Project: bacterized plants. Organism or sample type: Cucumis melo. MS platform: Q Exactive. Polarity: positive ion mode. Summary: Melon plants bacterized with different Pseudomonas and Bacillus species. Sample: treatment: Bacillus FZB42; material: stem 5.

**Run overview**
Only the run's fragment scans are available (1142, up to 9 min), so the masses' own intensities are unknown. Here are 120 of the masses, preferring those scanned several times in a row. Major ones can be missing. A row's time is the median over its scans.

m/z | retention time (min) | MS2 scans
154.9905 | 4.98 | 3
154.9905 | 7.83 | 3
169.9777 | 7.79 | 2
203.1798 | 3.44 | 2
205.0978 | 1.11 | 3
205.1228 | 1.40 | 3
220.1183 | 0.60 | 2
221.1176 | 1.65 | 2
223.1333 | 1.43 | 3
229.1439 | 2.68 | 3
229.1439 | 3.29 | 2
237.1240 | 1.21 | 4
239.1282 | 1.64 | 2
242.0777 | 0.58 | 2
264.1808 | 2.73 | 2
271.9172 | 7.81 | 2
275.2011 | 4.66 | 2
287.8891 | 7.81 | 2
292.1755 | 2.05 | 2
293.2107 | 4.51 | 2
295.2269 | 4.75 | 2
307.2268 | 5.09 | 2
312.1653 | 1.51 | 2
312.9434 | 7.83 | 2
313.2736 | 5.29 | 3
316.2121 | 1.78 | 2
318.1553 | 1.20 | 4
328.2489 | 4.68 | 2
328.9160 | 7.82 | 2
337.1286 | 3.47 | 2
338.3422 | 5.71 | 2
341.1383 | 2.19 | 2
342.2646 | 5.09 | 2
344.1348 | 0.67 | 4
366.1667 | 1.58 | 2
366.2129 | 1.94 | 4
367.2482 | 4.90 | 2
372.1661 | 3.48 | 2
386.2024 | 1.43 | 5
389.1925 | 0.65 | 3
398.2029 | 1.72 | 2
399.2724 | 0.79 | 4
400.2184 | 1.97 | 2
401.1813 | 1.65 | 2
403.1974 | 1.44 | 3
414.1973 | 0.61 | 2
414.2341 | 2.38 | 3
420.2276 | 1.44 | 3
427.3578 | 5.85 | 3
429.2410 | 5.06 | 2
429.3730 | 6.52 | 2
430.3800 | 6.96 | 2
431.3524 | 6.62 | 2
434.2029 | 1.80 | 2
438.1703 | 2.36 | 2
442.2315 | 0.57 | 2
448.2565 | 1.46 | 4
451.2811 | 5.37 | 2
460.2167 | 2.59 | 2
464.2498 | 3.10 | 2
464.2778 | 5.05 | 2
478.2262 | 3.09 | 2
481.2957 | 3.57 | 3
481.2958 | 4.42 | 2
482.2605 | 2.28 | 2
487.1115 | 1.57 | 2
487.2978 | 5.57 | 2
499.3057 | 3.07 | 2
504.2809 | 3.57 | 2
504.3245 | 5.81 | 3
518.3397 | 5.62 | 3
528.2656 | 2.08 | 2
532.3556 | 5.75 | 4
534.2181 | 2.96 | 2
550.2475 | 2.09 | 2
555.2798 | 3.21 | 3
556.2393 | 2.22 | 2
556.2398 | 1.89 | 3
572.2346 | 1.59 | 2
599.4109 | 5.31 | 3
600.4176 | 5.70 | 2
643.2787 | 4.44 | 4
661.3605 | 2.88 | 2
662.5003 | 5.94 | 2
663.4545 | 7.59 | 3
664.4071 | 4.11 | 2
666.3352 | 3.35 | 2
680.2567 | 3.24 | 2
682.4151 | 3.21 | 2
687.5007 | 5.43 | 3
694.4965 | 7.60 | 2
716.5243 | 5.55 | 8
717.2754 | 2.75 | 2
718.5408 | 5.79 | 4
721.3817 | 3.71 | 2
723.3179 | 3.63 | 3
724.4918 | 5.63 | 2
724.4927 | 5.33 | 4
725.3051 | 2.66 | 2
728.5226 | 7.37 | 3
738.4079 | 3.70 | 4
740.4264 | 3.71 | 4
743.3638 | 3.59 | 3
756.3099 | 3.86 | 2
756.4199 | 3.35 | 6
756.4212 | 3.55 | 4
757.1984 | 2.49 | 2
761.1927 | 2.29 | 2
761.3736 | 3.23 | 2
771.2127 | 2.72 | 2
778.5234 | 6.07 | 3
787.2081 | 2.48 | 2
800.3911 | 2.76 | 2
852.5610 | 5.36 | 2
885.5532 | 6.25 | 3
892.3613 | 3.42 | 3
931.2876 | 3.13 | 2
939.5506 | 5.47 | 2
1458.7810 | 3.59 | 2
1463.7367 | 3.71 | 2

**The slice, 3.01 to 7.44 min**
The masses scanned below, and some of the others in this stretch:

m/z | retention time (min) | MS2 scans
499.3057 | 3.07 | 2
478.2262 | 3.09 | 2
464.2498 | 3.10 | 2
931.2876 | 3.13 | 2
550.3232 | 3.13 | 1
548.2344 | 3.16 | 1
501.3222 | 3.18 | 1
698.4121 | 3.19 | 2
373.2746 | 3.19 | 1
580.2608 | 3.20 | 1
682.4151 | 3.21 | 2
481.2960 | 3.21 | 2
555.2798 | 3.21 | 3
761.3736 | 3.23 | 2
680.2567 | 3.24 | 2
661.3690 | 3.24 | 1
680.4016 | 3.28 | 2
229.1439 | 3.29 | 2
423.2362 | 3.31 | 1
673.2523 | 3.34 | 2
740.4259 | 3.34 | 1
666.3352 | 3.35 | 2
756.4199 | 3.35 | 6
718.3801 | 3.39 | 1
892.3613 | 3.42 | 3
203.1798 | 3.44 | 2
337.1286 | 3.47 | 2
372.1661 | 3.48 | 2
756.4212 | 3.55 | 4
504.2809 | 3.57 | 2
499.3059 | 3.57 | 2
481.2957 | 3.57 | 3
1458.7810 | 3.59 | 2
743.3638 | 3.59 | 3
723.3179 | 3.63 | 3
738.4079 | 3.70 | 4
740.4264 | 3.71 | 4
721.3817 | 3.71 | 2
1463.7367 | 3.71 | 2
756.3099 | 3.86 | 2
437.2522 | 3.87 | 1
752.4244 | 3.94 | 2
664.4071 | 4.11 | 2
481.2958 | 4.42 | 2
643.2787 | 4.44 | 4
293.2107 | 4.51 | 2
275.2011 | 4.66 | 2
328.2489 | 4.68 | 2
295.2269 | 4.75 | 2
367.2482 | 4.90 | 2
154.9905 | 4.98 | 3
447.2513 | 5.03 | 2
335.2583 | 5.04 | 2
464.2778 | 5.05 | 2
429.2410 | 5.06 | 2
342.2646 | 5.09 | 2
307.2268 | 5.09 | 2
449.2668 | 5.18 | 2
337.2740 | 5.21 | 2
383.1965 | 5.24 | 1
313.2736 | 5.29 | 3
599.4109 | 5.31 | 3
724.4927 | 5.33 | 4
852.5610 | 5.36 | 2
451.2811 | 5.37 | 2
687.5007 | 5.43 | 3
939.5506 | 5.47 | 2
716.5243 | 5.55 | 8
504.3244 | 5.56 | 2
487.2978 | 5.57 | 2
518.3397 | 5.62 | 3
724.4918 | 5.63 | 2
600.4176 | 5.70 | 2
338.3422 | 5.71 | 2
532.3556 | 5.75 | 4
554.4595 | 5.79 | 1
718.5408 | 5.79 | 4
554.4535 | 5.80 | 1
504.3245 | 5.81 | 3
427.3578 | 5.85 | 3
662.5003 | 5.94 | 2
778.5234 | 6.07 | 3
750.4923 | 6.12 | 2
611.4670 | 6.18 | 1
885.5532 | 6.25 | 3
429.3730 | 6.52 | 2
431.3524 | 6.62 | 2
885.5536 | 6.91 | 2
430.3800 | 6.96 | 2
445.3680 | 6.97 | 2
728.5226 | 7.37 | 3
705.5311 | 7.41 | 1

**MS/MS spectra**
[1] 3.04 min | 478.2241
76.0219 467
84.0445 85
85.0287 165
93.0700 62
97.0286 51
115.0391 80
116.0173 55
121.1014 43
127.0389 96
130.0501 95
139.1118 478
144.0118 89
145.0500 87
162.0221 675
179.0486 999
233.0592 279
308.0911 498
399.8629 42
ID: Small ions: 145.0500 C6H9O4+, 139.1118 C9H15O+, 130.0501 C5H8NO3+, 127.0389 C6H7O3+, 115.0391 C5H7O3+, 97.0286 C5H5O2+, 93.0700 C7H9+, 85.0287 C4H5O2+, 84.0445 C4H6NO+. No confident formula. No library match.

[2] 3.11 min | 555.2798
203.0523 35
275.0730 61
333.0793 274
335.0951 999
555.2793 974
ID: Likely formula C26H44O11 ([M+Na]+, ion C26H44NaO11+).
Peaks: 555.2793 precursor; 335.0951 C11H20NaO10+; 333.0793 C11H18NaO10+; 275.0730 C9H16NaO8+

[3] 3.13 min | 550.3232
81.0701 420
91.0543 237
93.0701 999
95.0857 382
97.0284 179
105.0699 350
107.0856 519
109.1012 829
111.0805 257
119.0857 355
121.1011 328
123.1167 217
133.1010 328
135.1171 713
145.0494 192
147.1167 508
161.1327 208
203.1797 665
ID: Comes out with scan 2, and together they fit one molecule, C26H44O11, as [M+Na]+ there and [M+NH4]+ here. That would make the ion C26H48NO11+.
Peaks: 203.1797 C15H23+; 161.1327 C12H17+; 147.1167 C11H15+; 145.0494 C6H9O4+; 135.1171 C10H15+; 133.1010 C10H13+; 123.1167 C9H15+; 121.1011 C9H13+; 119.0857 C9H11+; 111.0805 C7H11O+; 109.1012 C8H13+; 107.0856 C8H11+; 105.0699 C8H9+; 97.0284 C5H5O2+; 95.0857 C7H11+; 93.0701 C7H9+; 91.0543 C7H7+; 81.0701 C6H9+

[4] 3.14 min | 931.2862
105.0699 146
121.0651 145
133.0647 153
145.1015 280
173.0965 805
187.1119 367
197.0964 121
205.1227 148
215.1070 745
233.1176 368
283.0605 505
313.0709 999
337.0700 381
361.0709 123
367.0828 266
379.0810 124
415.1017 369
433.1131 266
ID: Small ions: 145.1015 C11H13+, 121.0651 C8H9O+, 105.0699 C8H9+. No confident formula. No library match.

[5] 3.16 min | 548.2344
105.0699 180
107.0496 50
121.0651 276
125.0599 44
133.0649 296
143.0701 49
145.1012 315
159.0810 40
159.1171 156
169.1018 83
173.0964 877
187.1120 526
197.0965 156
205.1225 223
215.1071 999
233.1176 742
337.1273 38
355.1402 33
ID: Likely formula C24H34O13 ([M+NH4]+, ion C24H38NO13+).
Peaks: 233.1176 C14H17O3+; 215.1071 C14H15O2+; 205.1225 C13H17O2+; 197.0965 C14H13O+; 187.1120 C13H15O+; 173.0964 C12H13O+; 169.1018 C13H13+; 159.1171 C12H15+; 159.0810 C11H11O+; 145.1012 C11H13+; 143.0701 C7H11O3+; 133.0649 C9H9O+; 125.0599 C7H9O2+; 121.0651 C8H9O+; 107.0496 C7H7O+; 105.0699 C8H9+

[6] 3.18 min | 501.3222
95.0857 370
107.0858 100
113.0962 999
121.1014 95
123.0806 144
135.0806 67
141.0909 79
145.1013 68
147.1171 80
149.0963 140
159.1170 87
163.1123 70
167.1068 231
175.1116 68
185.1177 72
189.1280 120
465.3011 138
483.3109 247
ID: Level 3: related to the [M+H-H2O]+ ion of Cucurbitacin IIb, CC(C)(O)CCC(=O)C(C)(O)C1C(O)CC2(C)C3CC=C4C(CC(O)C(O)C4(C)C)C3(C)C(=O)CC12C, with -H2 (-2.0157 Da). That gives C30H45O6+. Treat the relationship as a lead only.
Peaks: 483.3109 C30H43O5+; 465.3011 C30H41O4+; 189.1280 C13H17O+; 185.1177 C10H17O3+; 175.1116 C12H15O+; 167.1068 C10H15O2+; 163.1123 C11H15O+; 159.1170 C12H15+; 149.0963 C10H13O+; 141.0909 C8H13O2+; 135.0806 C9H11O+; 123.0806 C8H11O+; 121.1014 C9H13+; 113.0962 C7H13O+; 107.0858 C8H11+; 95.0857 C7H11+

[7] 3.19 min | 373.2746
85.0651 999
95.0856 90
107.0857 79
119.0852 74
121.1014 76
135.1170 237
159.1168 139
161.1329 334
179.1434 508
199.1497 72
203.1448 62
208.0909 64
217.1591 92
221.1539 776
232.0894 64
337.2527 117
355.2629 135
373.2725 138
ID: Ion formula C24H37O3+; adduct and structure open. Class: Steroids and steroid derivatives.
Peaks: 373.2725 precursor; 355.2629 C24H35O2+; 337.2527 C24H33O+; 221.1539 C14H21O2+; 217.1591 C15H21O+; 179.1434 C12H19O+; 161.1329 C12H17+; 159.1168 C12H15+; 135.1170 C10H15+; 121.1014 C9H13+; 119.0852 C9H11+; 107.0857 C8H11+; 95.0856 C7H11+; 85.0651 C5H9O+

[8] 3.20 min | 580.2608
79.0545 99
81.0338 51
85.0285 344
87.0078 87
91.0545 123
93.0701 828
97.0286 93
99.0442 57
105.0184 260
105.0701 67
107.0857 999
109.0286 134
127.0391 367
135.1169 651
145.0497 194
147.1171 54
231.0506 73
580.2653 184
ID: Ion formula C23H43NNaO14+; adduct and structure open. Another ion of the same compound would help confirm this.
Peaks: 580.2653 precursor; 231.0506 C9H11O7+; 147.1171 C11H15+; 145.0497 C6H9O4+; 135.1169 C10H15+; 127.0391 C6H7O3+; 109.0286 C6H5O2+; 107.0857 C8H11+; 105.0701 C8H9+; 105.0184 C3H5O4+; 99.0442 C5H7O2+; 97.0286 C5H5O2+; 93.0701 C7H9+; 91.0545 C7H7+; 87.0078 C3H3O3+; 85.0285 C4H5O2+; 81.0338 C5H5O+; 79.0545 C6H7+

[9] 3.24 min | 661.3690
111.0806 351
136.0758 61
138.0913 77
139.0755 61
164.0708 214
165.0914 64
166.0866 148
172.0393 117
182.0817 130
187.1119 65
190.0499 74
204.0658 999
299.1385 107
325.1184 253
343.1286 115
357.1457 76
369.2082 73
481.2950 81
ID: Small ions: 138.0913 C8H12NO+, 136.0758 C8H10NO+, 111.0806 C7H11O+. No confident formula. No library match.

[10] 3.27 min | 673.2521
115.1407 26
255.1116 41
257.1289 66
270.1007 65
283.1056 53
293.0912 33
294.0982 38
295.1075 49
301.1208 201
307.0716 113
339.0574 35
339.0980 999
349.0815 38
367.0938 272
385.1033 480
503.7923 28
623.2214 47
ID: Likely formula C35H36N4O10 ([M+H]+, ion C35H37N4O10+). Class: Tetrapyrroles and derivatives.
Peaks: 385.1033 C19H17N2O7+; 367.0938 C19H15N2O6+; 339.0980 C18H15N2O5+; 307.0716 C17H11N2O4+; 301.1208 C19H15N3O+•; 295.1075 C17H15N2O3+; 257.1289 C15H17N2O2+

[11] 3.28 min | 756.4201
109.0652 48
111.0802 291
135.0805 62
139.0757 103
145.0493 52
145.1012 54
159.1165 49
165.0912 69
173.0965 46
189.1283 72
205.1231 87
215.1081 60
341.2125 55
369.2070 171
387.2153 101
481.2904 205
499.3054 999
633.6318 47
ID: Ion formula C38H62NO14+; adduct and structure open. Class: Steroids and steroid derivatives.
Peaks: 499.3054 C30H43O6+; 369.2070 C23H29O4+; 341.2125 C22H29O3+; 205.1231 C13H17O2+; 189.1283 C13H17O+; 173.0965 C12H13O+; 165.0912 C10H13O2+; 159.1165 C12H15+; 145.1012 C11H13+; 145.0493 C6H9O4+; 139.0757 C8H11O2+; 135.0805 C9H11O+; 111.0802 C7H11O+; 109.0652 C7H9O+

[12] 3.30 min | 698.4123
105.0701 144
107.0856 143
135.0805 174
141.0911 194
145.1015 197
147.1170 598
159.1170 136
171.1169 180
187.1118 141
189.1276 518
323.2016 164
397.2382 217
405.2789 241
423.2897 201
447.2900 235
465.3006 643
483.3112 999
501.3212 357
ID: Ion formula C36H60NO12+; adduct and structure open.
Peaks: 501.3212 C30H45O6+; 323.2016 C22H27O2+; 189.1276 C13H17O+; 187.1118 C13H15O+; 171.1169 C13H15+; 159.1170 C12H15+; 147.1170 C11H15+; 145.1015 C11H13+; 141.0911 C8H13O2+; 135.0805 C9H11O+; 107.0856 C8H11+; 105.0701 C8H9+

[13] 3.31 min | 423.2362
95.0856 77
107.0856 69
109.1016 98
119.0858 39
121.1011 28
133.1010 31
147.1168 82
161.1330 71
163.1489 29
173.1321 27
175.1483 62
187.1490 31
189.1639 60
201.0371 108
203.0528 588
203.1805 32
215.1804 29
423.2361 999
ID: Likely formula C21H36O7 ([M+Na]+, ion C21H36NaO7+). This scan alone may not settle the call.
Peaks: 423.2361 precursor; 215.1804 C16H23+; 203.1805 C15H23+; 203.0528 C6H12NaO6+; 201.0371 C6H10NaO6+; 189.1639 C14H21+; 187.1490 C14H19+; 175.1483 C13H19+; 173.1321 C13H17+; 163.1489 C12H19+; 161.1330 C12H17+; 147.1168 C11H15+; 133.1010 C10H13+; 121.1011 C9H13+; 119.0858 C9H11+; 109.1016 C8H13+; 107.0856 C8H11+; 95.0856 C7H11+

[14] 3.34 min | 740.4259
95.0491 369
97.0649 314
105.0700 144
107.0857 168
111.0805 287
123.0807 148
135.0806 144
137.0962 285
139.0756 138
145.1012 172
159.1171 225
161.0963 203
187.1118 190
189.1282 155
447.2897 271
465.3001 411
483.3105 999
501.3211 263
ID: Likely formula C38H58O13 ([M+NH4]+, ion C38H62NO13+). Class: Steroids and steroid derivatives.
Peaks: 501.3211 C30H45O6+; 483.3105 C30H43O5+; 189.1282 C13H17O+; 187.1118 C13H15O+; 161.0963 C11H13O+; 159.1171 C12H15+; 145.1012 C11H13+; 139.0756 C8H11O2+; 137.0962 C9H13O+; 135.0806 C9H11O+; 123.0807 C8H11O+; 111.0805 C7H11O+; 107.0857 C8H11+; 105.0700 C8H9+; 97.0649 C6H9O+; 95.0491 C6H7O+
Possible structures for C38H58O13 [M+NH4]+ (probability): CC(=O)OC(C)(C)C=CC(=O)C(C)(O)C1C(O)CC2(C)C3CC=C4C(CC(OC5OC(CO)C(O)C(O)C5O)C(O)C4(C)C)C3(C)C(=O)CC12C (24%); other (76%)

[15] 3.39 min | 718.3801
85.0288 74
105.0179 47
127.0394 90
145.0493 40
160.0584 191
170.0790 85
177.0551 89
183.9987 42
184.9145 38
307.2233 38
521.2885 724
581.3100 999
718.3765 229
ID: Small ions: 127.0394 C6H7O3+, 85.0288 C4H5O2+. No confident formula. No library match.

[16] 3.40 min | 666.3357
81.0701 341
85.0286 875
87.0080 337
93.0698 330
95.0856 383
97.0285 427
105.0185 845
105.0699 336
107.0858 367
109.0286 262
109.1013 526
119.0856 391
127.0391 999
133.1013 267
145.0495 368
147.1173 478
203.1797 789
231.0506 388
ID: Likely formula C30H48O15 ([M+NH4]+, ion C30H52NO15+).
Peaks: 231.0506 C9H11O7+; 203.1797 C15H23+; 147.1173 C11H15+; 145.0495 C6H9O4+; 133.1013 C10H13+; 127.0391 C6H7O3+; 119.0856 C9H11+; 109.1013 C8H13+; 109.0286 C6H5O2+; 107.0858 C8H11+; 105.0699 C8H9+; 105.0185 C3H5O4+; 97.0285 C5H5O2+; 95.0856 C7H11+; 93.0698 C7H9+; 87.0080 C3H3O3+; 85.0286 C4H5O2+; 81.0701 C6H9+

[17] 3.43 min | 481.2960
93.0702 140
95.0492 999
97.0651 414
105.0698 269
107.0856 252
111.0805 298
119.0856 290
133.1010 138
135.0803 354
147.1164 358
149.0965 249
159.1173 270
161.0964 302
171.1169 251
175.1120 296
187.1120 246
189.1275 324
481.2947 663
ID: Ion formula C30H41O5+; adduct and structure open.
Peaks: 481.2947 precursor; 189.1275 C13H17O+; 187.1120 C13H15O+; 175.1120 C12H15O+; 171.1169 C13H15+; 161.0964 C11H13O+; 159.1173 C12H15+; 149.0965 C10H13O+; 147.1164 C11H15+; 135.0803 C9H11O+; 133.1010 C10H13+; 119.0856 C9H11+; 111.0805 C7H11O+; 107.0856 C8H11+; 105.0698 C8H9+; 97.0651 C6H9O+; 95.0492 C6H7O+; 93.0702 C7H9+

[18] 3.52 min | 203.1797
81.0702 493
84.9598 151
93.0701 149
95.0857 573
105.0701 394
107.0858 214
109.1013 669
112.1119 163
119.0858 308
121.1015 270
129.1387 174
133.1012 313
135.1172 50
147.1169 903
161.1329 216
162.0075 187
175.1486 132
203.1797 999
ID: Ion formula C15H23+; adduct and structure open.
Peaks: 203.1797 precursor; 175.1486 C13H19+; 161.1329 C12H17+; 147.1169 C11H15+; 135.1172 C10H15+; 133.1012 C10H13+; 121.1015 C9H13+; 119.0858 C9H11+; 109.1013 C8H13+; 107.0858 C8H11+; 105.0701 C8H9+; 95.0857 C7H11+; 93.0701 C7H9+; 81.0702 C6H9+

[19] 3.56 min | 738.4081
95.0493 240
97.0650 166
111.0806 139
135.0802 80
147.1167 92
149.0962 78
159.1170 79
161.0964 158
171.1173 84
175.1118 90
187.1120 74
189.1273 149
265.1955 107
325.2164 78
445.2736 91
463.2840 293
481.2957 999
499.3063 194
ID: [M+NH4]+ of C38H56O13. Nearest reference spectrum Cucurbitacin B 2-O-beta-D-glucoside, C1C(OC2OC(CO)C(O)C(O)C2O)C(=O)C(C)(C)C2=CCC3C(C)(C(=O)CC4(C)C(C(C)(O)C(=O)C=CC(C)(C)OC(C)=O)C(O)CC34C)C12; the fit is partial, so an isomer is as likely.
Peaks: 481.2957 C30H41O5+; 325.2164 C22H29O2+; 265.1955 C20H25+; 189.1273 C13H17O+; 187.1120 C13H15O+; 175.1118 C12H15O+; 171.1173 C13H15+; 161.0964 C11H13O+; 159.1170 C12H15+; 149.0962 C10H13O+; 147.1167 C11H15+; 135.0802 C9H11O+; 111.0806 C7H11O+; 97.0650 C6H9O+; 95.0493 C6H7O+

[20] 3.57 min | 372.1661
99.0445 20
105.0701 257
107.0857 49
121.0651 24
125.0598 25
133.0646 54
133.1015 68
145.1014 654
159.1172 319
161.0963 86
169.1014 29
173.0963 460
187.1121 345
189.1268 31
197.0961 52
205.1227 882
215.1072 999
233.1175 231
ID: Likely formula C17H22O8 ([M+NH4]+, ion C17H26NO8+).
Peaks: 233.1175 C14H17O3+; 215.1072 C14H15O2+; 205.1227 C13H17O2+; 197.0961 C14H13O+; 187.1121 C13H15O+; 173.0963 C12H13O+; 161.0963 C11H13O+; 159.1172 C12H15+; 145.1014 C11H13+; 133.1015 C10H13+; 133.0646 C9H9O+; 107.0857 C8H11+; 105.0701 C8H9+

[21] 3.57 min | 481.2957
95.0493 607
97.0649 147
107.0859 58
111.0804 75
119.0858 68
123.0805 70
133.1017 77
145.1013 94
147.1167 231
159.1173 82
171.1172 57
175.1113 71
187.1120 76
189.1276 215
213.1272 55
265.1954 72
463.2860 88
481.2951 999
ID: Ion formula C30H41O5+; adduct and structure open. Class: Steroids and steroid derivatives.
Peaks: 481.2951 precursor; 463.2860 C30H39O4+; 265.1954 C20H25+; 213.1272 C15H17O+; 189.1276 C13H17O+; 187.1120 C13H15O+; 175.1113 C12H15O+; 171.1172 C13H15+; 159.1173 C12H15+; 147.1167 C11H15+; 145.1013 C11H13+; 133.1017 C10H13+; 123.0805 C8H11O+; 119.0858 C9H11+; 111.0804 C7H11O+; 107.0859 C8H11+; 97.0649 C6H9O+; 95.0493 C6H7O+

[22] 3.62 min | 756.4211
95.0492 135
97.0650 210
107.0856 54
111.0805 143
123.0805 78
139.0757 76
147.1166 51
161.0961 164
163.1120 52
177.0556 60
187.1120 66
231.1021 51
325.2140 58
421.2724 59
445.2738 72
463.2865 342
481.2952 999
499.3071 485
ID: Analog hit: Cucurbitacin B 2-O-beta-D-glucoside | CC(=O)OC(C)(C)C=CC(=O)C(C)(O)C1C(O)CC2(C)C3CC=C4C(CC(OC5OC(CO)C(O)C(O)C5O)C(=O)C4(C)C)C3(C)C(=O)CC12C | [M+NH4]+ | delta +18.0106 | +H2O. That gives C38H62NO14+. Treat the relationship as a lead only.
Peaks: 499.3071 C30H43O6+; 231.1021 C14H15O3+; 187.1120 C13H15O+; 163.1120 C11H15O+; 161.0961 C11H13O+; 147.1166 C11H15+; 139.0757 C8H11O2+; 123.0805 C8H11O+; 111.0805 C7H11O+; 107.0856 C8H11+; 97.0650 C6H9O+; 95.0492 C6H7O+

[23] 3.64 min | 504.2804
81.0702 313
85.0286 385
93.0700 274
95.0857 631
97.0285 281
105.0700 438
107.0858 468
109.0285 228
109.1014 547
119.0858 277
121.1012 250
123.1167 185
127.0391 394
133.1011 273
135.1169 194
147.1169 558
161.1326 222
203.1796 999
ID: Likely formula C24H38O10 ([M+NH4]+, ion C24H42NO10+). Class: Prenol lipids.
Peaks: 203.1796 C15H23+; 161.1326 C12H17+; 147.1169 C11H15+; 135.1169 C10H15+; 133.1011 C10H13+; 127.0391 C6H7O3+; 123.1167 C9H15+; 121.1012 C9H13+; 119.0858 C9H11+; 109.1014 C8H13+; 109.0285 C6H5O2+; 107.0858 C8H11+; 105.0700 C8H9+; 97.0285 C5H5O2+; 95.0857 C7H11+; 93.0700 C7H9+; 85.0286 C4H5O2+; 81.0702 C6H9+

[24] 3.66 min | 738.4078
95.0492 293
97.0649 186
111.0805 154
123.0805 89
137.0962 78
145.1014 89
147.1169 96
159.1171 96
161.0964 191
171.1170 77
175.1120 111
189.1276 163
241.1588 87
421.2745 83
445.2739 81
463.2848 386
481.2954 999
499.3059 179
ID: Neutral formula C38H56O13 ([M+NH4]+); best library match Cucurbitacin B 2-O-beta-D-glucoside, SMILES CC(=O)OC(C)(C)C=CC(=O)C(C)(O)C1C(O)CC2(C)C3CC=C4C(CC(OC5OC(CO)C(O)C(O)C5O)C(=O)C4(C)C)C3(C)C(=O)CC12C. No standard was run, so an isomer is possible. (Steroids and steroid derivatives).
Peaks: 481.2954 C30H41O5+; 421.2745 C28H37O3+; 241.1588 C17H21O+; 189.1276 C13H17O+; 175.1120 C12H15O+; 171.1170 C13H15+; 161.0964 C11H13O+; 159.1171 C12H15+; 147.1169 C11H15+; 145.1014 C11H13+; 137.0962 C9H13O+; 123.0805 C8H11O+; 111.0805 C7H11O+; 97.0649 C6H9O+; 95.0492 C6H7O+

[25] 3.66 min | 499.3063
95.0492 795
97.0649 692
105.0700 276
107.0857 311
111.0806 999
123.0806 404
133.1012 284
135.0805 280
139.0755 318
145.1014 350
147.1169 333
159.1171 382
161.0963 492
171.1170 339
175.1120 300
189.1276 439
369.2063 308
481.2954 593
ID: Ion formula C30H43O6+; adduct and structure open. Class: Steroids and steroid derivatives.
Peaks: 481.2954 C30H41O5+; 369.2063 C23H29O4+; 189.1276 C13H17O+; 175.1120 C12H15O+; 171.1170 C13H15+; 161.0963 C11H13O+; 159.1171 C12H15+; 147.1169 C11H15+; 145.1014 C11H13+; 139.0755 C8H11O2+; 135.0805 C9H11O+; 133.1012 C10H13+; 123.0806 C8H11O+; 111.0806 C7H11O+; 107.0857 C8H11+; 105.0700 C8H9+; 97.0649 C6H9O+; 95.0492 C6H7O+

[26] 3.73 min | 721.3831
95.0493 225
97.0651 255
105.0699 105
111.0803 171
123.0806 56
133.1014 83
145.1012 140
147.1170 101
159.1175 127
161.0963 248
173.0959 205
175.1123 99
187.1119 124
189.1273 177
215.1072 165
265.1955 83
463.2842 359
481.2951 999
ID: Elutes with scan 24, and the two masses fit one molecule, C38H56O13, as [M+NH4]+ there and [M+H]+ here. Formula C38H56O13, ion [M+H]+. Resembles Cucurbitacin B 2-O-beta-D-glucoside (CC(=O)OC(C)(C)C=CC(=O)C(C)(O)C1C(O)CC2(C)C3CC=C4C(CC(OC5OC(CO)C(O)C(O)C5O)C(=O)C4(C)C)C3(C)C(=O)CC12C) but not peak for peak; possibly an isomer.
Peaks: 481.2951 C30H41O5+; 463.2842 C30H39O4+; 265.1955 C20H25+; 189.1273 C13H17O+; 187.1119 C13H15O+; 175.1123 C12H15O+; 173.0959 C12H13O+; 161.0963 C11H13O+; 159.1175 C12H15+; 147.1170 C11H15+; 145.1012 C11H13+; 133.1014 C10H13+; 123.0806 C8H11O+; 111.0803 C7H11O+; 105.0699 C8H9+; 97.0651 C6H9O+; 95.0493 C6H7O+

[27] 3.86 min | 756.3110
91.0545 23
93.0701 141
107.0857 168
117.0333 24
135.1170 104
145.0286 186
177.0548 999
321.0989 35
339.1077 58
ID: Likely formula C35H46O17 ([M+NH4]+, ion C35H50NO17+).
Peaks: 339.1077 C16H19O8+; 177.0548 C10H9O3+; 145.0286 C9H5O2+; 135.1170 C10H15+; 107.0857 C8H11+; 93.0701 C7H9+

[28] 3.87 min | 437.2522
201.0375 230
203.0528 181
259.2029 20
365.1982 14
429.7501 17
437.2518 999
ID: Ion formula probably C22H38NaO7+.
Peaks: 437.2518 precursor; 259.2029 C16H28NaO+; 203.0528 C6H12NaO6+; 201.0375 C6H10NaO6+

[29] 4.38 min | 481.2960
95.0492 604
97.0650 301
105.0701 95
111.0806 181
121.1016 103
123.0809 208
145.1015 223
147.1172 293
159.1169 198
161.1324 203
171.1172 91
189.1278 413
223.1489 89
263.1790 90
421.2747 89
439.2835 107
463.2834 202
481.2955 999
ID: Ion formula C30H41O5+; adduct and structure open. Class: Steroids and steroid derivatives.
Peaks: 481.2955 precursor; 463.2834 C30H39O4+; 439.2835 C28H39O4+; 421.2747 C28H37O3+; 263.1790 C20H23+; 223.1489 C17H19+; 189.1278 C13H17O+; 171.1172 C13H15+; 161.1324 C12H17+; 159.1169 C12H15+; 147.1172 C11H15+; 145.1015 C11H13+; 123.0809 C8H11O+; 121.1016 C9H13+; 111.0806 C7H11O+; 105.0701 C8H9+; 97.0650 C6H9O+; 95.0492 C6H7O+

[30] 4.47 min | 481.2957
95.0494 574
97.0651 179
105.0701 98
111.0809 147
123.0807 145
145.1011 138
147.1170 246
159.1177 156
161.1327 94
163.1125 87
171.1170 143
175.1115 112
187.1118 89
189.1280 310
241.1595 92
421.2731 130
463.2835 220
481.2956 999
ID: Ion formula C30H41O5+; adduct and structure open. May be an in-source fragment.
Peaks: 481.2956 precursor; 463.2835 C30H39O4+; 421.2731 C28H37O3+; 241.1595 C17H21O+; 189.1280 C13H17O+; 187.1118 C13H15O+; 175.1115 C12H15O+; 171.1170 C13H15+; 163.1125 C11H15O+; 161.1327 C12H17+; 159.1177 C12H15+; 147.1170 C11H15+; 145.1011 C11H13+; 123.0807 C8H11O+; 111.0809 C7H11O+; 105.0701 C8H9+; 97.0651 C6H9O+; 95.0494 C6H7O+

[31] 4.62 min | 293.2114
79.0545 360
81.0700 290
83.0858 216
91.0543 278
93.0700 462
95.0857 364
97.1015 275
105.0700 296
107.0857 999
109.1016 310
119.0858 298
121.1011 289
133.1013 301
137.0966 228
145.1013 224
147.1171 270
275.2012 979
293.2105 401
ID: Ion formula C18H29O3+; adduct and structure open. Class: Fatty Acyls.
Peaks: 293.2105 precursor; 275.2012 C18H27O2+; 147.1171 C11H15+; 145.1013 C11H13+; 137.0966 C9H13O+; 133.1013 C10H13+; 121.1011 C9H13+; 119.0858 C9H11+; 109.1016 C8H13+; 107.0857 C8H11+; 105.0700 C8H9+; 97.1015 C7H13+; 95.0857 C7H11+; 93.0700 C7H9+; 91.0543 C7H7+; 83.0858 C6H11+; 81.0700 C6H9+; 79.0545 C6H7+

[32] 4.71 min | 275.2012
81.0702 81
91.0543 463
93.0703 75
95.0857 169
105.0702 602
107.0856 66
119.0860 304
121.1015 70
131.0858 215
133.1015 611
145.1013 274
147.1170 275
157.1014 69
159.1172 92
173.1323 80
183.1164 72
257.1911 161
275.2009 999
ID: Ion formula C18H27O2+; adduct and structure open. Class: Fatty Acyls.
Peaks: 275.2009 precursor; 257.1911 C18H25O+; 173.1323 C13H17+; 159.1172 C12H15+; 157.1014 C12H13+; 147.1170 C11H15+; 145.1013 C11H13+; 133.1015 C10H13+; 131.0858 C10H11+; 121.1015 C9H13+; 119.0860 C9H11+; 107.0856 C8H11+; 105.0702 C8H9+; 95.0857 C7H11+; 93.0703 C7H9+; 91.0543 C7H7+; 81.0702 C6H9+

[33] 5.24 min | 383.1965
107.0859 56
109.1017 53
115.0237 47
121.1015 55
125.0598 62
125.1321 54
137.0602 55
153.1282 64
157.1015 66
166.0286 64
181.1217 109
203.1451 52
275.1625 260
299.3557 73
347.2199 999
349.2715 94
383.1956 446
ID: Neutral losses: HCl to 347.2199. Small ions: 157.1015 C12H13+, 153.1282 C10H17O+, 137.0602 C8H9O2+, 125.1321 C9H17+, 125.0598 C7H9O2+, 121.1015 C9H13+, 109.1017 C8H13+, 107.0859 C8H11+. No confident formula. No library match.

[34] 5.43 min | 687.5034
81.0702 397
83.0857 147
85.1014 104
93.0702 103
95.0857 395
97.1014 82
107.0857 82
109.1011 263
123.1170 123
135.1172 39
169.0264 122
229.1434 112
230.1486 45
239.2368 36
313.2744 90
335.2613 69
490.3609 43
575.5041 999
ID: Small ions: 123.1170 C9H15+, 109.1011 C8H13+, 107.0857 C8H11+, 97.1014 C7H13+, 95.0857 C7H11+, 93.0702 C7H9+, 85.1014 C6H13+, 83.0857 C6H11+, 81.0702 C6H9+. No confident formula. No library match.

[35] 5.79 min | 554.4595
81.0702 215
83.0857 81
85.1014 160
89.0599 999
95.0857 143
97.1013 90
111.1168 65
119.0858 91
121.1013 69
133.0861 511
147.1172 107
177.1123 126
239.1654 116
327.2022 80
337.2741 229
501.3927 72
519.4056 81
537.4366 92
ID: Small ions: 147.1172 C11H15+, 133.0861 C6H13O3+, 121.1013 C9H13+, 119.0858 C9H11+, 111.1168 C8H15+, 97.1013 C7H13+, 95.0857 C7H11+, 89.0599 C4H9O2+, 85.1014 C6H13+, 83.0857 C6H11+, 81.0702 C6H9+. Commonly read as 133.0861 (polyethylene glycol unit), 89.0599 (polyethylene glycol unit), though other structures fit. No confident formula. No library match.

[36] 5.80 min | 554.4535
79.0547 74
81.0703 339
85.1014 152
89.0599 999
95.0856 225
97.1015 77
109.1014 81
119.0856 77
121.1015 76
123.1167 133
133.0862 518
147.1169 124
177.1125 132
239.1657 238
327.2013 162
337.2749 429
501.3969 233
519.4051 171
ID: Small ions: 147.1169 C11H15+, 133.0862 C6H13O3+, 123.1167 C9H15+, 121.1015 C9H13+, 119.0856 C9H11+, 109.1014 C8H13+, 97.1015 C7H13+, 95.0856 C7H11+, 89.0599 C4H9O2+, 85.1014 C6H13+, 81.0703 C6H9+, 79.0547 C6H7+. Commonly read as 133.0862 (polyethylene glycol unit), 89.0599 (polyethylene glycol unit), though other structures fit. No confident formula. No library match.

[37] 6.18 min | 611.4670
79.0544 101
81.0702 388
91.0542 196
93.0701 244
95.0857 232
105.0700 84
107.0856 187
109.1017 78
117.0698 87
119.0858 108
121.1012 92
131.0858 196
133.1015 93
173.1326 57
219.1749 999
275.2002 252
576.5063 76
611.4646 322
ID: Ion formula probably C39H63O5+.
Peaks: 611.4646 precursor; 275.2002 C18H27O2+; 219.1749 C15H23O+; 173.1326 C13H17+; 133.1015 C10H13+; 131.0858 C10H11+; 121.1012 C9H13+; 119.0858 C9H11+; 117.0698 C9H9+; 109.1017 C8H13+; 107.0856 C8H11+; 105.0700 C8H9+; 95.0857 C7H11+; 93.0701 C7H9+; 91.0542 C7H7+; 81.0702 C6H9+; 79.0544 C6H7+

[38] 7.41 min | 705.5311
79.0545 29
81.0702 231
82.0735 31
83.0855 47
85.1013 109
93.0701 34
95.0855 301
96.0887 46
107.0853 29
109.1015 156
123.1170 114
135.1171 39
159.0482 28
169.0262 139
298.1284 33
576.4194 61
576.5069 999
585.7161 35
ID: Small ions: 123.1170 C9H15+, 109.1015 C8H13+, 95.0855 C7H11+, 85.1013 C6H13+, 81.0702 C6H9+. No confident formula. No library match.

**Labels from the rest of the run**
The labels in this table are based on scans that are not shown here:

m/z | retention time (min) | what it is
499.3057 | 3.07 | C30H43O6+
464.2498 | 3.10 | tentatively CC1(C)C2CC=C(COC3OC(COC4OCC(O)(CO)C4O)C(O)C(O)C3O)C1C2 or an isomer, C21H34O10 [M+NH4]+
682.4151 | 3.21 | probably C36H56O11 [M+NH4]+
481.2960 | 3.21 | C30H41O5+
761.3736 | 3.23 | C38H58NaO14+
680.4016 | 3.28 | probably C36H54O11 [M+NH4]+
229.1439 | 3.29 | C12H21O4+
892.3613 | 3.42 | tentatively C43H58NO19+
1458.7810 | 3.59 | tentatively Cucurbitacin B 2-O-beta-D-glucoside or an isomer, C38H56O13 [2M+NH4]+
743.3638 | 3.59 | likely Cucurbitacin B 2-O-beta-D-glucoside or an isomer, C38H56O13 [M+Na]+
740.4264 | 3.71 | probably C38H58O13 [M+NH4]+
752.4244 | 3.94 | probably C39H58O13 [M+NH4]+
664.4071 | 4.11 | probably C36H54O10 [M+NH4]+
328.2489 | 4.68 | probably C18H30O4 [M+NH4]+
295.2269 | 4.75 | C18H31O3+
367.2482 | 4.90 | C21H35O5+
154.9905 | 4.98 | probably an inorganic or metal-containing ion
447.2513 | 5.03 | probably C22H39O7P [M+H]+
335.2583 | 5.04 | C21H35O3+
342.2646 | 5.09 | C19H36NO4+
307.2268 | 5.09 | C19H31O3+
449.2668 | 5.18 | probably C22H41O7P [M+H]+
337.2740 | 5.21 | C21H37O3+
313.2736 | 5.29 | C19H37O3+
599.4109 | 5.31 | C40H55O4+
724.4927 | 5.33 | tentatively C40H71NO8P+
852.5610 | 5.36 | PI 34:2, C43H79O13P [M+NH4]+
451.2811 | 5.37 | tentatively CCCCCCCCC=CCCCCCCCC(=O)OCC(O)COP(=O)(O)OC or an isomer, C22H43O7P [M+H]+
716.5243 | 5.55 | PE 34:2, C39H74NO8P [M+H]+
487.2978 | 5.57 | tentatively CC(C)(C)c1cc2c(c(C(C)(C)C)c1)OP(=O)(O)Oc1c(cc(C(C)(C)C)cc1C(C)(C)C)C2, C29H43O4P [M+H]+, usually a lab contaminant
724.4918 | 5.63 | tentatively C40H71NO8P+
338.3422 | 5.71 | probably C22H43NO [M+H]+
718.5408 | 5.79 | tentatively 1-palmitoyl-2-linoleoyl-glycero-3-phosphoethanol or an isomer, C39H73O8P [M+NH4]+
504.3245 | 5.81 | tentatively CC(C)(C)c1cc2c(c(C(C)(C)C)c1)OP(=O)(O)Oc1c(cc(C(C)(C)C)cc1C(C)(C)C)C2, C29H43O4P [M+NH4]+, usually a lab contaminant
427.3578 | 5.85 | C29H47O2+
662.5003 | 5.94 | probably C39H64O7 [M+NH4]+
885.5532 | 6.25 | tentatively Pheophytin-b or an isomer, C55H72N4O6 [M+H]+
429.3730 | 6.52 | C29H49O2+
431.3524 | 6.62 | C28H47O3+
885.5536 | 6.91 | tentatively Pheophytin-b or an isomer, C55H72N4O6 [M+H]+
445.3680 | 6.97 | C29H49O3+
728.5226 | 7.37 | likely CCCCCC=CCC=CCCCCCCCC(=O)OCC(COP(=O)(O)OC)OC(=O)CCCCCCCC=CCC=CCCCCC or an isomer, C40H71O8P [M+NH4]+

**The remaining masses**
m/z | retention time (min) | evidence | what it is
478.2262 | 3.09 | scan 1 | unknown
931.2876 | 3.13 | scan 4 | unknown
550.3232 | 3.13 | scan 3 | probably C26H44O11 [M+NH4]+
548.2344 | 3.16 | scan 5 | probably C24H34O13 [M+NH4]+
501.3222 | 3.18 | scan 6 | C30H45O6+
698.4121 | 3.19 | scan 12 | C36H60NO12+
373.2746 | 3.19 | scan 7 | C24H37O3+
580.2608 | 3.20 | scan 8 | probably C23H43NNaO14+
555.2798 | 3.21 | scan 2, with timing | probably [M+Na]+ of the molecule that gives 550.3232 (C26H44O11)
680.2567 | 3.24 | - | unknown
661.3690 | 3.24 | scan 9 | unknown
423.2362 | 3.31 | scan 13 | probably C21H36O7 [M+Na]+
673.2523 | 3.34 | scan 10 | probably C35H36N4O10 [M+H]+
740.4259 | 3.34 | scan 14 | probably C38H58O13 [M+NH4]+
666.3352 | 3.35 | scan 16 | probably C30H48O15 [M+NH4]+
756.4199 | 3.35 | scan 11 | C38H62NO14+
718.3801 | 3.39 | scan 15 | unknown
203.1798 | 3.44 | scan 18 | C15H23+
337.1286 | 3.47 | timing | probably [M+H-H2O]+ of the molecule that gives 372.1661 (C17H22O8)
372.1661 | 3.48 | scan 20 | probably C17H22O8 [M+NH4]+
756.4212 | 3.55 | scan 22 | C38H62NO14+
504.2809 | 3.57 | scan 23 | probably C24H38O10 [M+NH4]+
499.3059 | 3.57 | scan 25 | C30H43O6+
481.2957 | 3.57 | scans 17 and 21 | C30H41O5+
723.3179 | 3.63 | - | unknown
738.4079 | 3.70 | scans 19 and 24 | putatively Cucurbitacin B 2-O-beta-D-glucoside or an isomer, C38H56O13 [M+NH4]+
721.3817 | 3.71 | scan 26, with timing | probably [M+H]+ of the molecule that gives 738.4079 (putatively Cucurbitacin B 2-O-beta-D-glucoside or an isomer)
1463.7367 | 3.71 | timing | probably [2M+Na]+ of the molecule that gives 738.4079 (putatively Cucurbitacin B 2-O-beta-D-glucoside or an isomer)
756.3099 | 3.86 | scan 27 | probably C35H46O17 [M+NH4]+
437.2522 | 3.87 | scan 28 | tentatively C22H38NaO7+
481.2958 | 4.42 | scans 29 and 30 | C30H41O5+
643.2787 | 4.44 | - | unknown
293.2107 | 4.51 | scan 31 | C18H29O3+
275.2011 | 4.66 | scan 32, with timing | probably [M+H-2H2O]+ of the molecule that gives 328.2489 (C18H30O4)
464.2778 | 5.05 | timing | probably [M+NH4]+ of the molecule that gives 447.2513 (C22H39O7P)
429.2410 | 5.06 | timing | probably [M+H-H2O]+ of the molecule that gives 447.2513 (C22H39O7P)
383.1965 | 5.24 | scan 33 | unknown
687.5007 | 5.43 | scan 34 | unknown
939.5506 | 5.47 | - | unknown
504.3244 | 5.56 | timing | probably [M+NH4]+ of the molecule that gives 487.2978 (C29H43O4P), usually a lab contaminant
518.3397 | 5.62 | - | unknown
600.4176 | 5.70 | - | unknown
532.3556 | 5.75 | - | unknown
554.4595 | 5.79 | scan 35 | unknown
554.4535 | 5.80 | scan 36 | unknown
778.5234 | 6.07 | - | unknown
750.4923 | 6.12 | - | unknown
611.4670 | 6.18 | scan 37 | tentatively C39H63O5+
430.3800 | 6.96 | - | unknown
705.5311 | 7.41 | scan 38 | unknown

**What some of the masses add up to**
- At 3.13 min, 2 masses probably come from one molecule, C26H44O11: 550.3232 [M+NH4]+ and 555.2798 [M+Na]+.
- At 3.48 min, 2 masses probably come from one molecule, C17H22O8: 372.1661 [M+NH4]+ and 337.1286 [M+H-H2O]+.
- At 3.70 min, 3 masses probably come from one molecule, putatively Cucurbitacin B 2-O-beta-D-glucoside or an isomer (C38H56O13): 738.4079 [M+NH4]+, 721.3817 [M+H]+ and 1463.7367 [2M+Na]+.
- At 4.68 min, 2 masses probably come from one molecule, C18H30O4: 328.2489 [M+NH4]+ and 275.2011 [M+H-2H2O]+.
- At 5.03 min, 3 masses probably come from one molecule, C22H39O7P: 447.2513 [M+H]+, 464.2778 [M+NH4]+ and 429.2410 [M+H-H2O]+.
- At 5.57 min, 2 masses probably come from one molecule, tentatively CC(C)(C)c1cc2c(c(C(C)(C)C)c1)OP(=O)(O)Oc1c(cc(C(C)(C)C)cc1C(C)(C)C)C2 (C29H43O4P), usually a lab contaminant: 487.2978 [M+H]+ and 504.3244 [M+NH4]+.